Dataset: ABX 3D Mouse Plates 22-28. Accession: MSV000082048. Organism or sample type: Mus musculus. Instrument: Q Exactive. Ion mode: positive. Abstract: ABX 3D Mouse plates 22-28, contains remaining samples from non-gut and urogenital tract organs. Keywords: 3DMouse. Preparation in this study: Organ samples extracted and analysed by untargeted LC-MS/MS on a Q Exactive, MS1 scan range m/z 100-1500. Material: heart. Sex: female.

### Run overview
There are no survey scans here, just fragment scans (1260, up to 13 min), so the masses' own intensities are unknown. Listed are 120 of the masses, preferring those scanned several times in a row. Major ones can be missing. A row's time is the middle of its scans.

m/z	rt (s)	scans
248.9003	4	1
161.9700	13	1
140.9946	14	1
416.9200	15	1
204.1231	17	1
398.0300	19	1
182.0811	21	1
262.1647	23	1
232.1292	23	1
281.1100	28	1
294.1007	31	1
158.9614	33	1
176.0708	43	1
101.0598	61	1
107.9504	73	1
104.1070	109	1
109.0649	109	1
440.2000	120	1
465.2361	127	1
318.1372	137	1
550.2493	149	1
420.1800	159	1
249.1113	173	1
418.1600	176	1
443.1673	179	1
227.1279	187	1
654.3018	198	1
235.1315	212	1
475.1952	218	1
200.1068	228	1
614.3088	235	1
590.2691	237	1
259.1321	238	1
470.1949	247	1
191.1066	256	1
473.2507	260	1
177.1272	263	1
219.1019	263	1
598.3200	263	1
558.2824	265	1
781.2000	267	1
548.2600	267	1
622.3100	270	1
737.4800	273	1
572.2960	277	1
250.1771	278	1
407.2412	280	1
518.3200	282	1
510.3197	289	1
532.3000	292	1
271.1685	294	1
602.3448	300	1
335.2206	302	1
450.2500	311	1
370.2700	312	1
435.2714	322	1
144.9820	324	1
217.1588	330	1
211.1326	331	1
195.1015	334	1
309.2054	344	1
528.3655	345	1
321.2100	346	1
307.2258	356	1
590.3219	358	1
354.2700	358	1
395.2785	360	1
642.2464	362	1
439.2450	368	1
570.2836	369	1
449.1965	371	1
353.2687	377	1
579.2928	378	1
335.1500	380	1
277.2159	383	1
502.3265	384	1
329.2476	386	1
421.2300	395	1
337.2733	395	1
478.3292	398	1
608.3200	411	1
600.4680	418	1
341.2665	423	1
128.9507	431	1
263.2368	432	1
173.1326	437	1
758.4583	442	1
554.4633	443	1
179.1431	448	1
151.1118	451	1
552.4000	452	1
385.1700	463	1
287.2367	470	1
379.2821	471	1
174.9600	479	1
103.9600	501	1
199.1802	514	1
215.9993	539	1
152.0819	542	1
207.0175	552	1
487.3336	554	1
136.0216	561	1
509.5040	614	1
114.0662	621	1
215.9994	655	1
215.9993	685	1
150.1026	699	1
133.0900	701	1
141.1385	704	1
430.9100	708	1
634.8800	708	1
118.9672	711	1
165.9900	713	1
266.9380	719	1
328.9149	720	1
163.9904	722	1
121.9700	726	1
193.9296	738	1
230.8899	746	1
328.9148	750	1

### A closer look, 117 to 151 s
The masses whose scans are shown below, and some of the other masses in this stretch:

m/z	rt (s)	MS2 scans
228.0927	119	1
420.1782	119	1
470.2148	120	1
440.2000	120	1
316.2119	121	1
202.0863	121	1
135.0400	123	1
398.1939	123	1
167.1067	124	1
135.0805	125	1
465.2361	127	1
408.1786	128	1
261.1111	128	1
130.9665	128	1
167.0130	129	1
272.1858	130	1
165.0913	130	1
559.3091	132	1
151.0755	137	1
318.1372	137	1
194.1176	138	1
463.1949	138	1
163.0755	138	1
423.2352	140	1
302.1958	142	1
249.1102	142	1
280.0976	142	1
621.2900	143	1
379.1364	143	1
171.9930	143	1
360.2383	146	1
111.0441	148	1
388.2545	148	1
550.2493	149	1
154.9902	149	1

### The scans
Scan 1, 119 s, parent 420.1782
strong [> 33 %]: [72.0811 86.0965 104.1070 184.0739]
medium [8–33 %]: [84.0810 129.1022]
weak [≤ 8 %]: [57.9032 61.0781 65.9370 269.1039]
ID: Low-mass fragments fit 129.1022 C6H13N2O+, 104.1070 C5H14NO+, 86.0965 C5H12N+, 84.0810 C5H10N+, 72.0811 C4H10N+. Candidate ion formulas, none certain: C21H22N7O3+ 0.11. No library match.

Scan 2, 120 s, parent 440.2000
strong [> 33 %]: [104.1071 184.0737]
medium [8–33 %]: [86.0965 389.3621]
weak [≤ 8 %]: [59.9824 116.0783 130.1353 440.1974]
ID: Low-mass fragments fit 104.1071 C5H14NO+, 86.0965 C5H12N+. No formula scored well. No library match.

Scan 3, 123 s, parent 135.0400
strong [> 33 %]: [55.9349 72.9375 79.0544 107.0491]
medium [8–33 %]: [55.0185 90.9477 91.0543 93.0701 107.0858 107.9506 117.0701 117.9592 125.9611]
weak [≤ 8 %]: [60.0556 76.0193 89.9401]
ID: Low-mass fragments fit 79.0544 C6H7+. No formula scored well. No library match.

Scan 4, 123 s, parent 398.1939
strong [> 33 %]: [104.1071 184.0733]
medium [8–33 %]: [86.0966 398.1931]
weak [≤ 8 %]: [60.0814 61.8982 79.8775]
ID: Ion C16H33NO8P+, likely [M+H]+ of C16H32NO8P; structure open. Likely class: Glycerophospholipids.
Chance of each structure for C16H32NO8P [M+H]+: CCCC(=O)OCC(COP(=O)([O-])OCC[N+](C)(C)C)OC(=O)CCC: 0.16; CCCCCC(=O)OCC(COP(=O)([O-])OCC[N+](C)(C)C)OC(C)=O: 0.07; other: 0.77

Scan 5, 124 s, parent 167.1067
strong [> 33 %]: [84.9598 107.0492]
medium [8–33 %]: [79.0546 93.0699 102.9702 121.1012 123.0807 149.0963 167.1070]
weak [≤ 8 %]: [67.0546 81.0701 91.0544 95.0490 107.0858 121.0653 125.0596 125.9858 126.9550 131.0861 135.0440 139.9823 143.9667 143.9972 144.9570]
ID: Precursor loses H2O to 149.0963. Ion formula C10H15O2+; adduct and structure open.

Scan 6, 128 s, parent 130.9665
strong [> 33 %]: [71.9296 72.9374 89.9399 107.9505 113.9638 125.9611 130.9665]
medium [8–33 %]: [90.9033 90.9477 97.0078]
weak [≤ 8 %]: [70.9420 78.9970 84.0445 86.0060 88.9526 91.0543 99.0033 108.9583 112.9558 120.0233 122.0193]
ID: Probably not a sample metabolite as such: iron adduct ion, FeC2H5NO2+.

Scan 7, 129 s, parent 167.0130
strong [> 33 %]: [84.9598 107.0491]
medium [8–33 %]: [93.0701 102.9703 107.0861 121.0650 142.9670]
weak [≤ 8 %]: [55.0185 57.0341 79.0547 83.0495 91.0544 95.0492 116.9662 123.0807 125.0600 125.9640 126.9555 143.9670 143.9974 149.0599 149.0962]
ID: Probably not a sample metabolite as such: calcium adduct ion, CaC5H7N2O2+. This scan alone may not settle the call.

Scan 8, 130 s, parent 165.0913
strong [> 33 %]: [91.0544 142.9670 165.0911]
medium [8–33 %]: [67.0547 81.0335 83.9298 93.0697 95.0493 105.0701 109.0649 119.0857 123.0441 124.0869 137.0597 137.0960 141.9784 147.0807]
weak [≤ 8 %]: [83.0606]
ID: Precursor loses H2O to 147.0807, C2H4 to 137.0597, CH2O2 to 119.0857, C2H4O2 to 105.0701. Ion formula C10H13O2+; adduct and structure open.

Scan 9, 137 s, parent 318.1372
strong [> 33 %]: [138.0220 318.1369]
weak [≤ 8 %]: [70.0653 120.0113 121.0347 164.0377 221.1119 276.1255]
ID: Low-mass fragments fit 70.0653 C4H8N+. Candidate ion formulas, none certain: C14H24NO5S+ 0.66. If right, neutral C14H23NO5S, [M+H]+. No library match.

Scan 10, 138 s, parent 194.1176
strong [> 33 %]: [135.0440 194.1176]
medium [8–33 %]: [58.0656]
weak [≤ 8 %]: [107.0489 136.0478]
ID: Precursor loses C3H9N to 135.0440. [M]+ of C11H16NO2; best candidate, uncertain: (4-carboxyphenyl)methyl-trimethylazanium, C[N+](C)(C)Cc1ccc(C(=O)O)cc1.
Chance of each structure for C11H16NO2 [M]+: (4-carboxyphenyl)methyl-trimethylazanium, C[N+](C)(C)Cc1ccc(C(=O)O)cc1: 0.58; (3-carboxyphenyl)methyl-trimethylazanium, C[N+](C)(C)Cc1cccc(C(=O)O)c1: 0.06; other: 0.36

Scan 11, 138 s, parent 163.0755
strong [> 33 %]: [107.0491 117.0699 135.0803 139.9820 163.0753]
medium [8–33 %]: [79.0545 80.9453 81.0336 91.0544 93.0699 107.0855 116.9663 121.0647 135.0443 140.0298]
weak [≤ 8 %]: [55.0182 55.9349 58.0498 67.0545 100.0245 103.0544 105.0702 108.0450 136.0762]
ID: Precursor loses CO to 135.0803, C2H4 to 135.0443, C2H2O to 121.0647, CH2O2 to 117.0699. Ion formula C10H11O2+; adduct and structure open. This scan alone may not settle the call.

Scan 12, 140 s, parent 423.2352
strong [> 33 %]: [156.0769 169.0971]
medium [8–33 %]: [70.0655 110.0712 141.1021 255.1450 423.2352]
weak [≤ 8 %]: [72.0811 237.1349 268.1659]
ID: Ion C19H31N6O5+, likely [M+H]+ of C19H30N6O5; structure open.
Chance of each structure for C19H30N6O5 [M+H]+: CC(NC(=O)C1CCCN1)C(=O)NC(C(=O)NC(Cc1cnc[nH]1)C(=O)O)C(C)C (in silico): 0.13; CC(N)C(=O)N1CCCC1C(=O)NC(C(=O)NC(Cc1cnc[nH]1)C(=O)O)C(C)C (in silico): 0.08; other: 0.79

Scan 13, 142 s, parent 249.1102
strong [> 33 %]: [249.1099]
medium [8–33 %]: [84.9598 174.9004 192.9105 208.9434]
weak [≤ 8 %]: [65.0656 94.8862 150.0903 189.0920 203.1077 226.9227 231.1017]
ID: Reads as inorganic or metal-containing ion. This scan alone may not settle the call.

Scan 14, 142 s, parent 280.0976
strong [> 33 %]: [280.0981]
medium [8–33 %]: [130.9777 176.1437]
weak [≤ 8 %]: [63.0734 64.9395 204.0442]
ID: [M+Na]+ of C12H19NO3S; best candidate, uncertain: CN(CCCc1ccccc1)CCS(=O)(=O)O.
Chance of each structure for C12H19NO3S [M+Na]+: CN(CCCc1ccccc1)CCS(=O)(=O)O: 0.56; other: 0.44

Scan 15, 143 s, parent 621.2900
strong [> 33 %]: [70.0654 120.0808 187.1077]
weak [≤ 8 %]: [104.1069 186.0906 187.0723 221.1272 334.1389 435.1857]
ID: Tentative composition C28H41N6O10+.

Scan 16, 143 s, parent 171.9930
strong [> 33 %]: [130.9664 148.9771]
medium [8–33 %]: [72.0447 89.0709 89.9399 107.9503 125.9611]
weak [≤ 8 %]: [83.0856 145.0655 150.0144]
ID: Reads as inorganic or metal-containing ion.

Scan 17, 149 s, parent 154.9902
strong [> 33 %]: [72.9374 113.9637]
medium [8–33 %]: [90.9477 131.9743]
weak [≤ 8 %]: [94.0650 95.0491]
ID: Reads as inorganic or metal-containing ion.

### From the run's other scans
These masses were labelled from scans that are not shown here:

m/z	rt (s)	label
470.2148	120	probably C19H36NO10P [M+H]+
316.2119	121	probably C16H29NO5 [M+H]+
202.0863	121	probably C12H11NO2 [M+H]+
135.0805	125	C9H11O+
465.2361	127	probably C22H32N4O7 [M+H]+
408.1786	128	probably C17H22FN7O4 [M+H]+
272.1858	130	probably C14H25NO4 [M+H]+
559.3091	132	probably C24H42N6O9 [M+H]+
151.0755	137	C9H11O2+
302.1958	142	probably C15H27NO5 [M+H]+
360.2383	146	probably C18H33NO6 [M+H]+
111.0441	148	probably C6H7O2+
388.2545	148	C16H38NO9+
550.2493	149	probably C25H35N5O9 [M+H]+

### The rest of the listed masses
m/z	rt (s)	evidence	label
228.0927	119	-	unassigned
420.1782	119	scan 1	unassigned
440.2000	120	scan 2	unassigned
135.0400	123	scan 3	unassigned
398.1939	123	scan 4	probably C16H32NO8P [M+H]+
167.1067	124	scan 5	probably C10H15O2+
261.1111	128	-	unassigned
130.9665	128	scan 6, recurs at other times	probably an iron adduct ion (perhaps background, or a peak's tail)
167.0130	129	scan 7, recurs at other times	probably a calcium adduct ion (perhaps background, or a peak's tail)
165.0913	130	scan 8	probably C10H13O2+
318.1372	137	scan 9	unassigned
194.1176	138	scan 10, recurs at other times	tentatively (4-carboxyphenyl)methyl-trimethylazanium, C11H16NO2 [M]+, usually a lab contaminant (perhaps background, or a peak's tail)
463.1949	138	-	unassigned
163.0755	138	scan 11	probably C10H11O2+
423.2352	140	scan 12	probably C19H30N6O5 [M+H]+
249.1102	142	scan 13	probably an inorganic or metal-containing ion
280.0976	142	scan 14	tentatively CN(CCCc1ccccc1)CCS(=O)(=O)O, C12H19NO3S [M+Na]+
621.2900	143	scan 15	tentatively C28H41N6O10+
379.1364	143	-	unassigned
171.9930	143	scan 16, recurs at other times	probably an inorganic or metal-containing ion (perhaps background, or a peak's tail)
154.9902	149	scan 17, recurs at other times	probably an inorganic or metal-containing ion (perhaps background, or a peak's tail)